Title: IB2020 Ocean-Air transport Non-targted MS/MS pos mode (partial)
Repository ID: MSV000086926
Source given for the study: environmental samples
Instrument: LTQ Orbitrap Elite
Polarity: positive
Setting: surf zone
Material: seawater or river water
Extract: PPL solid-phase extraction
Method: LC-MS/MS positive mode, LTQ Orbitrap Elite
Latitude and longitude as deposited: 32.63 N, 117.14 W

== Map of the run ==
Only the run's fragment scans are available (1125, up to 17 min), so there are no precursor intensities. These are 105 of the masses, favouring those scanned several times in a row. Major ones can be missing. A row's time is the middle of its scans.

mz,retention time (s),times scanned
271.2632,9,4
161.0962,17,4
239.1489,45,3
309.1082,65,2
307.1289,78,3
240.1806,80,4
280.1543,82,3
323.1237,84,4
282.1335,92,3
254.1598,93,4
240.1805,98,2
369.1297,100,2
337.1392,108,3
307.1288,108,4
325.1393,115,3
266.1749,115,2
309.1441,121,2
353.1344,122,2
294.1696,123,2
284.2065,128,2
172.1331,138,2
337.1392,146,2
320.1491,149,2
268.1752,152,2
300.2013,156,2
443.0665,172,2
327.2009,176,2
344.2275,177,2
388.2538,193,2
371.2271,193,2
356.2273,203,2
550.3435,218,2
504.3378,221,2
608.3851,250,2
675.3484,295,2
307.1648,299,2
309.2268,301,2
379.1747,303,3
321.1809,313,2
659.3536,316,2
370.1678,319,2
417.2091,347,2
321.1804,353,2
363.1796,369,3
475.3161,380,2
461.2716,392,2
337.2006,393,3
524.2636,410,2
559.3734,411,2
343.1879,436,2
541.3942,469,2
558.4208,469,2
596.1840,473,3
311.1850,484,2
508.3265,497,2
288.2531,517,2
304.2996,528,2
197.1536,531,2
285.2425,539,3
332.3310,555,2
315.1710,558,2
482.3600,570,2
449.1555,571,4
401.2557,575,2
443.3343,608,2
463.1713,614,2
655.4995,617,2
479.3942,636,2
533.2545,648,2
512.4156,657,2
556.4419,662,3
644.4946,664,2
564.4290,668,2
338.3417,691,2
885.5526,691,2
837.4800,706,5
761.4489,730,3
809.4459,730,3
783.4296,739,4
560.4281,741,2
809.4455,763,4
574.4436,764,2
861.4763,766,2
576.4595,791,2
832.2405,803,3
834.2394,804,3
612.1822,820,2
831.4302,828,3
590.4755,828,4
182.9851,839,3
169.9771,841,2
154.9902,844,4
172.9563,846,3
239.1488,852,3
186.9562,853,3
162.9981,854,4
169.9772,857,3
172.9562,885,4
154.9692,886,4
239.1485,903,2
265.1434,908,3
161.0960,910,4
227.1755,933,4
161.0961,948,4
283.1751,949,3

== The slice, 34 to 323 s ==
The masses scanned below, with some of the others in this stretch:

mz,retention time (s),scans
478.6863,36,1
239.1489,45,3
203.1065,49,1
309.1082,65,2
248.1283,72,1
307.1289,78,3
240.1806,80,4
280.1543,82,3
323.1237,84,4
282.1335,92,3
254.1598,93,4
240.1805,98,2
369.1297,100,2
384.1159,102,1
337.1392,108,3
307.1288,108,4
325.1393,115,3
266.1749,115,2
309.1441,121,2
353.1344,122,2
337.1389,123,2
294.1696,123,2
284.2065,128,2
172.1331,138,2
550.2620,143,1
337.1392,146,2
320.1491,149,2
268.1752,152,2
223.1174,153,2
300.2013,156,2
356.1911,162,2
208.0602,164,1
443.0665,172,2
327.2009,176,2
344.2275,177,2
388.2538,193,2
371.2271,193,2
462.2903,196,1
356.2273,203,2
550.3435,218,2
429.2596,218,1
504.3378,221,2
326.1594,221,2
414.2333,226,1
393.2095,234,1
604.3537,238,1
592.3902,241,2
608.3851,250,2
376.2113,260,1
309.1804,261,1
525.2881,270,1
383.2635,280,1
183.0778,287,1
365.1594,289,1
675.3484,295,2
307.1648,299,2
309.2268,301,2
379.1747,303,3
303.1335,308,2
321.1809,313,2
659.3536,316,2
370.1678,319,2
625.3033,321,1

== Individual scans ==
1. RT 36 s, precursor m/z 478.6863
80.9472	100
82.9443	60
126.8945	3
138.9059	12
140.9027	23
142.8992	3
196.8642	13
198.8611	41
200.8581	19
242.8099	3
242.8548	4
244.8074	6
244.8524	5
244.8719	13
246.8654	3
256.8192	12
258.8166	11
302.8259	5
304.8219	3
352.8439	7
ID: Likely inorganic or metal-containing ion. Estimated probability 0.80.

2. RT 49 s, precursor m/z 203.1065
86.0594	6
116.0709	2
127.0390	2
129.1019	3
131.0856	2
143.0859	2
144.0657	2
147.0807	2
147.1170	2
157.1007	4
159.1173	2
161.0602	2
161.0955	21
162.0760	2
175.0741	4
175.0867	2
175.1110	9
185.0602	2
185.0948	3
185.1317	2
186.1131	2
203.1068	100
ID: Precursor loses CO to 175.1110, C2H4 to 175.0741, C2H2O to 161.0955, CH2O2 to 157.1007. Small ions: 157.1007 C12H13+, 129.1019 C6H13N2O+.

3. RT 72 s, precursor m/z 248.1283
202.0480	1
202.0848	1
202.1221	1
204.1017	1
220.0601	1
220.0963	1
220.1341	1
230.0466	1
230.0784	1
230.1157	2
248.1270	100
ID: Ion formula C14H18NO3+; adduct and structure open. Estimated probability 0.99.
Fragment ions:
- 202.0848: C12H12NO2+ loss of C2H6O
- 202.1221: C13H16NO+ loss of CH2O2
- 204.1017: C12H14NO2+ loss of C2H4O
- 220.0963: C12H14NO3+ loss of C2H4
- 230.1157: C14H16NO2+ loss of H2O
- 248.1270: C14H18NO3+ (precursor)

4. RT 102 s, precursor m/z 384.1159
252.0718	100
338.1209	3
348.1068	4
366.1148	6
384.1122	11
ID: [M+H]+ of C14H17N5O8; best candidate, uncertain: S-N6-succinyladenosine, O=C(O)CC(Nc1ncnc2c1ncn2C1OC(CO)C(O)C1O)C(=O)O. Estimated probability 0.60. Likely class: Purine nucleosides.
Ranked candidates for C14H17N5O8 [M+H]+:
- S-N6-succinyladenosine, O=C(O)CC(Nc1ncnc2c1ncn2C1OC(CO)C(O)C1O)C(=O)O, p=60%
- something else, p=40%
Fragment ions:
- 252.0718: C9H10N5O4+ loss of C5H8O4
- 384.1122: C14H18N5O8+ (precursor)

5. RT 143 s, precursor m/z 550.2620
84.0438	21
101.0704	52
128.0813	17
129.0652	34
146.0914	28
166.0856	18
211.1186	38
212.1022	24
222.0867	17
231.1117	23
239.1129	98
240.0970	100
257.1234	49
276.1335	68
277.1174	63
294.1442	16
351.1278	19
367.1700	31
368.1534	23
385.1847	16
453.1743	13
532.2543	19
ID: Likely formula C24H35N7O8 ([M+H]+, ion C24H36N7O8+). Estimated probability 1.00. Likely class: Polypeptides.
Ranked candidates for C24H35N7O8 [M+H]+:
- NC(=O)CCC(N)C(=O)NC(CCC(N)=O)C(=O)NC(CCC(N)=O)C(=O)NC(Cc1ccccc1)C(=O)O (in silico), p=17%
- CC(NC(=O)CN)C(=O)NC(CCC(N)=O)C(=O)NC(CCC(N)=O)C(=O)NC(Cc1ccccc1)C(=O)O (in silico), p=3%
- something else, p=80%
Fragment ions:
- 84.0438: C4H6NO+
- 101.0704: C4H9N2O+
- 128.0813: C5H10N3O+
- 129.0652: C5H9N2O2+
- 146.0914: C5H12N3O2+
- 166.0856: C9H12NO2+
- 211.1186: C9H15N4O2+
- 212.1022: C9H14N3O3+
- 222.0867: C10H12N3O3+
- 231.1117: C13H15N2O2+
- 239.1129: C10H15N4O3+
- 240.0970: C10H14N3O4+
- 257.1234: C10H17N4O4+
- 276.1335: C14H18N3O3+
- 351.1278: C15H19N4O6+ loss of C9H17N3O2
- 367.1700: C15H23N6O5+ loss of C9H13NO3
- 453.1743: C23H25N4O6+

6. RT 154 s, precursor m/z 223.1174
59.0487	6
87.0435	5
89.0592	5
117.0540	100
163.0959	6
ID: Ion formula C9H19O6+; adduct and structure open. Estimated probability 1.00. Likely class: Carboxylic acids and derivatives.
Fragment ions:
- 59.0487: C3H7O+ loss of C6H12O5
- 87.0435: C4H7O2+ loss of C5H12O4
- 89.0592: C4H9O2+ loss of C5H10O4
- 117.0540: C5H9O3+ loss of C4H10O3
- 163.0959: C7H15O4+ loss of C2H4O2

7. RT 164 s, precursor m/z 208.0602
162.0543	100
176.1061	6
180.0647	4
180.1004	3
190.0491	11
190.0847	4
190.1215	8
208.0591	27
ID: Likely formula C10H9NO4 ([M+H]+, ion C10H10NO4+). Estimated probability 0.93.
Ranked candidates for C10H9NO4 [M+H]+:
- 2-(6-hydroxy-2-oxo-1,3-dihydroindol-3-yl)acetic acid, O=C(O)CC1C(=O)Nc2cc(O)ccc21, p=8%
- 2-(7-hydroxy-2-oxo-1,3-dihydroindol-3-yl)acetic acid, O=C(O)CC1C(=O)Nc2c(O)cccc21, p=7%
- 2-(5-hydroxy-2-oxo-1,3-dihydroindol-3-yl)acetic acid, O=C(O)CC1C(=O)Nc2ccc(O)cc21 (in silico), p=5%
- something else, p=80%
Fragment ions:
- 162.0543: C9H8NO2+ loss of CH2O2
- 180.0647: C9H10NO3+ loss of CO
- 190.0491: C10H8NO3+ loss of H2O
- 208.0591: C10H10NO4+ (precursor)

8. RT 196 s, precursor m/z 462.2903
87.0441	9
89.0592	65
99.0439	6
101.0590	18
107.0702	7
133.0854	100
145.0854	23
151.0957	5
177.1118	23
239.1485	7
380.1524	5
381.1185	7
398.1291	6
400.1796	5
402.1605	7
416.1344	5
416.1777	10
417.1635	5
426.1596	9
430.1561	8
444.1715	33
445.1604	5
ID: Likely formula C19H40O11 ([M+NH4]+, ion C19H44NO11+). Estimated probability 0.92. Likely class: Glycerolipids.
Ranked candidates for C19H40O11 [M+NH4]+:
- OCCOCCOCCOCCOCC(O)COCCOCCOCCOCCO (in silico), p=6%
- OCCOCCOCCOCCOCCOCC(O)COCCOCCOCCO (in silico), p=5%
- something else, p=89%
Fragment ions:
- 87.0441: C4H7O2+
- 89.0592: C4H9O2+
- 99.0439: C5H7O2+
- 101.0590: C5H9O2+
- 107.0702: C4H11O3+
- 133.0854: C6H13O3+
- 145.0854: C7H13O3+
- 151.0957: C6H15O4+
- 177.1118: C8H17O4+
- 239.1485: C10H23O6+

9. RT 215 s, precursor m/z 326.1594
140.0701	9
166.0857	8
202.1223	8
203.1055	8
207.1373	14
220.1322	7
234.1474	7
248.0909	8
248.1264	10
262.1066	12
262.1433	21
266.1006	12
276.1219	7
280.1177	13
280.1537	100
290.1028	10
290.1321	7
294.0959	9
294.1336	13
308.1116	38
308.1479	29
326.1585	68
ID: Likely formula C16H23NO6 ([M+H]+, ion C16H24NO6+). Estimated probability 0.93. Likely class: Carboxylic acids and derivatives.
Ranked candidates for C16H23NO6 [M+H]+:
- COC(=O)CC1C(C(C)=CC=CC(C)C(=O)O)CNC1C(=O)O (in silico), p=9%
- CC(=CC=CC(C)(C)C(=O)O)C1CNC(C(=O)O)C1CC(=O)O, p=6%
- COC(=O)C(C)C=CC=C(C)C1CNC(C(=O)O)C1CC(=O)O (in silico), p=3%
- something else, p=82%
Fragment ions:
- 140.0701: C7H10NO2+ loss of C9H14O4
- 166.0857: C9H12NO2+ loss of C7H12O4
- 202.1223: C13H16NO+ loss of C3H8O5
- 203.1055: C13H15O2+ loss of C3H9NO4
- 207.1373: C13H19O2+ loss of C3H5NO4
- 220.1322: C13H18NO2+ loss of C3H6O4
- 234.1474: C14H20NO2+ loss of C2H4O4
- 248.0909: C13H14NO4+
- 248.1264: C14H18NO3+ loss of C2H6O3
- 262.1066: C14H16NO4+
- 262.1433: C15H20NO3+ loss of CH2O2 + H2O
- 266.1006: C13H16NO5+ loss of C3H8O
- 276.1219: C15H18NO4+
- 280.1537: C15H22NO4+ loss of CH2O2
- 308.1479: C16H22NO5+ loss of H2O
- 326.1585: C16H24NO6+ (precursor)

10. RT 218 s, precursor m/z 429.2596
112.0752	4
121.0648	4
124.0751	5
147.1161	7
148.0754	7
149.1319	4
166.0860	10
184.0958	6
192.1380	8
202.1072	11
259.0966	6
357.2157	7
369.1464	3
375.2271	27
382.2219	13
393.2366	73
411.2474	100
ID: Likely formula C21H36N2O7 ([M+H]+, ion C21H37N2O7+). Estimated probability 0.93.
Fragment ions:
- 112.0752: C6H10NO+
- 124.0751: C7H10NO+
- 147.1161: C11H15+
- 148.0754: C9H10NO+
- 166.0860: C9H12NO2+
- 184.0958: C9H14NO3+
- 192.1380: C12H18NO+
- 202.1072: C9H16NO4+
- 357.2157: C21H29N2O3+
- 375.2271: C21H31N2O4+ loss of 3 H2O
- 393.2366: C21H33N2O5+ loss of 2 H2O
- 411.2474: C21H35N2O6+ loss of H2O

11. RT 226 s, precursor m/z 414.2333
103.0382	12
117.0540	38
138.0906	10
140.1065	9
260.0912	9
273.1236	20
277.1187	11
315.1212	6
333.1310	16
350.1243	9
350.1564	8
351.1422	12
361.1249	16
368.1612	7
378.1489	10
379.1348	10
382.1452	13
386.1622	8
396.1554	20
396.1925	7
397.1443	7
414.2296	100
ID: Ion formula C17H36NO10+; adduct and structure open. This scan alone may not settle the call.

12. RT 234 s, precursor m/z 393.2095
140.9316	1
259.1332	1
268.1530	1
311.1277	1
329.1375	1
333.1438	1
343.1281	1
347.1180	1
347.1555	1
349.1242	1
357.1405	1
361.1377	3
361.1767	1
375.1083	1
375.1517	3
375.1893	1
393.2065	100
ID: Probably not a sample metabolite as such: calcium adduct ion, CaC16H37N2O4S+. Estimated probability 0.57.

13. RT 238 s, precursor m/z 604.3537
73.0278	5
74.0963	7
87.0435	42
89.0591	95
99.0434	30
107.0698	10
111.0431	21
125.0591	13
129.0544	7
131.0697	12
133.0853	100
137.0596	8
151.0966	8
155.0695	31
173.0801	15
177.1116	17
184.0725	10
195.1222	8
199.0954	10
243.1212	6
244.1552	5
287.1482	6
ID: Likely formula C26H50O14 ([M+NH4]+, ion C26H54NO14+). Estimated probability 0.94.
Fragment ions:
- 73.0278: C3H5O2+
- 87.0435: C4H7O2+
- 89.0591: C4H9O2+
- 99.0434: C5H7O2+
- 107.0698: C4H11O3+
- 111.0431: C6H7O2+
- 125.0591: C7H9O2+
- 129.0544: C6H9O3+
- 131.0697: C6H11O3+
- 133.0853: C6H13O3+
- 137.0596: C8H9O2+
- 151.0966: C6H15O4+
- 155.0695: C8H11O3+
- 173.0801: C8H13O4+
- 177.1116: C8H17O4+
- 195.1222: C8H19O5+
- 199.0954: C10H15O4+
- 243.1212: C12H19O5+
- 287.1482: C14H23O6+

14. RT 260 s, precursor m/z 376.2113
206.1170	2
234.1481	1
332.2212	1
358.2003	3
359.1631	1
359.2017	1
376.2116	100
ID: Likely formula C21H29NO5 ([M+H]+, ion C21H30NO5+). Estimated probability 0.77.
Ranked candidates for C21H29NO5 [M+H]+:
- CCC1C2C(CCCN3C(C4CCC(=O)O4)CCC23)OC12C=C(C)C(=O)O2, p=46%
- something else, p=54%
Fragment ions:
- 206.1170: C12H16NO2+ loss of C9H14O3
- 234.1481: C14H20NO2+ loss of C7H10O3
- 332.2212: C20H30NO3+ loss of CO2
- 358.2003: C21H28NO4+ loss of H2O
- 376.2116: C21H30NO5+ (precursor)

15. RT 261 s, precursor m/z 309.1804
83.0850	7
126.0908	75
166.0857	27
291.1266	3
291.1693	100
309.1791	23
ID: Ion formula C16H25N2O4+; adduct and structure open. Estimated probability 0.96.
Fragment ions:
- 83.0850: C6H11+
- 126.0908: C7H12NO+ loss of C9H13NO3
- 166.0857: C9H12NO2+ loss of C7H13NO2
- 291.1693: C16H23N2O3+ loss of H2O
- 309.1791: C16H25N2O4+ (precursor)

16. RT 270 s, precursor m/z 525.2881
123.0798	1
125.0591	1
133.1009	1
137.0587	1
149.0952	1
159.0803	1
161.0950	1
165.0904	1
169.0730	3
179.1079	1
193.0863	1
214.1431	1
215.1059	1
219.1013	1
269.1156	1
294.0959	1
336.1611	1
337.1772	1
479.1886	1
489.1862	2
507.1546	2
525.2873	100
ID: Best ion formula, uncertain: C22H46NaO12+. Another ion of the same compound would help confirm this.

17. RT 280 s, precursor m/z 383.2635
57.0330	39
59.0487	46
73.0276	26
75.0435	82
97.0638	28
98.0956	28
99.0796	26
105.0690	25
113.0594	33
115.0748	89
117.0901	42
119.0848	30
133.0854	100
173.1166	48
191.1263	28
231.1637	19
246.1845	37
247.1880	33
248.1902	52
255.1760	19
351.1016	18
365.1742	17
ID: Likely formula C18H38O8 ([M+H]+, ion C18H39O8+). Estimated probability 0.92.
Fragment ions:
- 57.0330: C3H5O+
- 59.0487: C3H7O+
- 73.0276: C3H5O2+
- 75.0435: C3H7O2+
- 97.0638: C6H9O+
- 99.0796: C6H11O+
- 105.0690: C8H9+
- 113.0594: C6H9O2+
- 115.0748: C6H11O2+
- 117.0901: C6H13O2+
- 119.0848: C9H11+
- 133.0854: C6H13O3+
- 173.1166: C9H17O3+
- 191.1263: C9H19O4+ loss of C9H20O4

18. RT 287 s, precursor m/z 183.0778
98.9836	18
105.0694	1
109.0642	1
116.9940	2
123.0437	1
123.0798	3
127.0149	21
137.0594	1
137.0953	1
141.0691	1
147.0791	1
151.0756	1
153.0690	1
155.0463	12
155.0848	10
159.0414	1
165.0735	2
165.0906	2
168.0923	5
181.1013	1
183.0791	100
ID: Ranked ion formulas (unconfirmed): C6H16O4P+ 0.26. Precursor loses C2H4 to 155.0463, C4H8 to 127.0149. Small ions: 155.0848 C12H11+, 141.0691 C11H9+, 137.0594 C8H9O2+.

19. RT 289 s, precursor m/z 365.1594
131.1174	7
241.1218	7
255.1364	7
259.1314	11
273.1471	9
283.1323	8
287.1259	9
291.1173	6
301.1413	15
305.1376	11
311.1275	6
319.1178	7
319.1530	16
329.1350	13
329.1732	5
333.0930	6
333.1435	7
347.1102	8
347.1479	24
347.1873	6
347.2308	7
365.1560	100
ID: Likely formula C19H24O7 ([M+H]+, ion C19H25O7+). Estimated probability 0.95.
Fragment ions:
- 241.1218: C16H17O2+ loss of C3H8O5
- 255.1364: C17H19O2+ loss of C2H6O5
- 259.1314: C16H19O3+ loss of C3H6O4
- 273.1471: C17H21O3+ loss of C2H4O4
- 283.1323: C18H19O3+
- 287.1259: C17H19O4+ loss of C2H6O3
- 301.1413: C18H21O4+ loss of CH2O2 + H2O
- 305.1376: C17H21O5+ loss of C2H4O2
- 319.1530: C18H23O5+ loss of CH2O2
- 347.1479: C19H23O6+ loss of H2O
- 365.1560: C19H25O7+ (precursor)

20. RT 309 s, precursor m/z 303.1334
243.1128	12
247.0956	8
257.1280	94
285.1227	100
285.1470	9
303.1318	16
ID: Likely formula C16H18N2O4 ([M+H]+, ion C16H19N2O4+). Estimated probability 0.88.
Ranked candidates for C16H18N2O4 [M+H]+:
- C=CC1=C(C)C(=CC2=C(C)C(CCC(=O)O)C(=O)N2)NC1=O, p=8%
- CCC1=C(C)C(=O)NC1=CC1=NC(=O)C(CCC(=O)O)=C1C (in silico), p=3%
- something else, p=89%
Fragment ions:
- 247.0956: C14H15O4+ loss of C2H4N2
- 257.1280: C15H17N2O2+ loss of CH2O2
- 285.1227: C16H17N2O3+ loss of H2O
- 303.1318: C16H19N2O4+ (precursor)

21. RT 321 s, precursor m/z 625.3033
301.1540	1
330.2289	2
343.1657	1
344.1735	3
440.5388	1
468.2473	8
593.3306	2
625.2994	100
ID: Ion formula C26H50NaO15+; adduct and structure open. Another ion of the same compound would help confirm this.

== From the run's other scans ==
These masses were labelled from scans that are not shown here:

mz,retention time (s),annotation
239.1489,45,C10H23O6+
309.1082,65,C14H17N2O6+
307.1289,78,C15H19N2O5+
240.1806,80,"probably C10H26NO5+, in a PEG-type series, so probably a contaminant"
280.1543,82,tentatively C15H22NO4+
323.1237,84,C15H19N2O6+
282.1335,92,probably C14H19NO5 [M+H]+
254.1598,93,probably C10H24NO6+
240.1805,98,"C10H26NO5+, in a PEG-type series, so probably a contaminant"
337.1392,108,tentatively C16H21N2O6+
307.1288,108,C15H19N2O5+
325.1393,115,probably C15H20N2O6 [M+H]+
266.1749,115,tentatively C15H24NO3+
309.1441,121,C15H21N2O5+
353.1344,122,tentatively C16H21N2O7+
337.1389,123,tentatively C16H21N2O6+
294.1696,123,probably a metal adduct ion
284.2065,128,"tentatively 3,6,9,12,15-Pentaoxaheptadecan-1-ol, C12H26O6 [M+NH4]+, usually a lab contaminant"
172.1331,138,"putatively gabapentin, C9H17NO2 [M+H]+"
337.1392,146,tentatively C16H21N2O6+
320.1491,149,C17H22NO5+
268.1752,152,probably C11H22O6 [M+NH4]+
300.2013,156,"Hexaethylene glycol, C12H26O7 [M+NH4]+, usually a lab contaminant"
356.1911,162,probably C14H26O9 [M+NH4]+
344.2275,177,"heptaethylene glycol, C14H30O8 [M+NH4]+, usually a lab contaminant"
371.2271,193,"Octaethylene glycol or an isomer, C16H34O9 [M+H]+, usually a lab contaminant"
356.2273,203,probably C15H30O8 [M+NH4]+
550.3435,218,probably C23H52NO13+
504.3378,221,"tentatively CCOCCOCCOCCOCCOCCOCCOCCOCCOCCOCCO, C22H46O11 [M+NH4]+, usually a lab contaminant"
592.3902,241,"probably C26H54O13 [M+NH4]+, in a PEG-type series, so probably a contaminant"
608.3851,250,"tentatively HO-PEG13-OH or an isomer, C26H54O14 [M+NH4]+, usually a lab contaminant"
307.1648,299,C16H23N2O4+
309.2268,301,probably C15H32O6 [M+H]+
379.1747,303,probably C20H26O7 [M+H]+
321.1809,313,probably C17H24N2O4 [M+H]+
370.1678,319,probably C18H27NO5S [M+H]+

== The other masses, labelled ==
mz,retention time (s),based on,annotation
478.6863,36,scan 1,probably an inorganic or metal-containing ion
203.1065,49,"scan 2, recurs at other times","unknown (perhaps background, or a peak's tail)"
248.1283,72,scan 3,C14H18NO3+
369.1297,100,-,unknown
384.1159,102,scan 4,"tentatively S-N6-succinyladenosine, C14H17N5O8 [M+H]+"
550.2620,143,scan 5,probably C24H35N7O8 [M+H]+
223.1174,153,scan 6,C9H19O6+
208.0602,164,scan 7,probably C10H9NO4 [M+H]+
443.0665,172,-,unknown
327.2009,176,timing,"probably [M+H]+ of the molecule that gives 344.2275 (heptaethylene glycol), usually a lab contaminant"
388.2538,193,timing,"probably [M+NH4]+ of the molecule that gives 371.2271 (Octaethylene glycol or an isomer), usually a lab contaminant"
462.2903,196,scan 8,probably C19H40O11 [M+NH4]+
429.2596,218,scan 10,probably C21H36N2O7 [M+H]+
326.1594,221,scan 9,probably C16H23NO6 [M+H]+
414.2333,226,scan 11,probably C17H36NO10+
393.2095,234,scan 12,probably a calcium adduct ion
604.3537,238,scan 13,probably C26H50O14 [M+NH4]+
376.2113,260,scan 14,probably C21H29NO5 [M+H]+
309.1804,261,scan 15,C16H25N2O4+
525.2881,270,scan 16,tentatively C22H46NaO12+
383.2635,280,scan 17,probably C18H38O8 [M+H]+
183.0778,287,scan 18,unknown
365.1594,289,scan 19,probably C19H24O7 [M+H]+
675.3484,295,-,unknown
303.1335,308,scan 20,probably C16H18N2O4 [M+H]+
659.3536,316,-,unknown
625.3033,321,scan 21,probably C26H50NaO15+

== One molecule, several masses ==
- At 177 s, 2 masses probably come from one molecule, heptaethylene glycol (C14H30O8), usually a lab contaminant: 344.2275 [M+NH4]+ and 327.2009 [M+H]+.
- At 193 s, 2 masses probably come from one molecule, Octaethylene glycol or an isomer (C16H34O9), usually a lab contaminant: 371.2271 [M+H]+ and 388.2538 [M+NH4]+.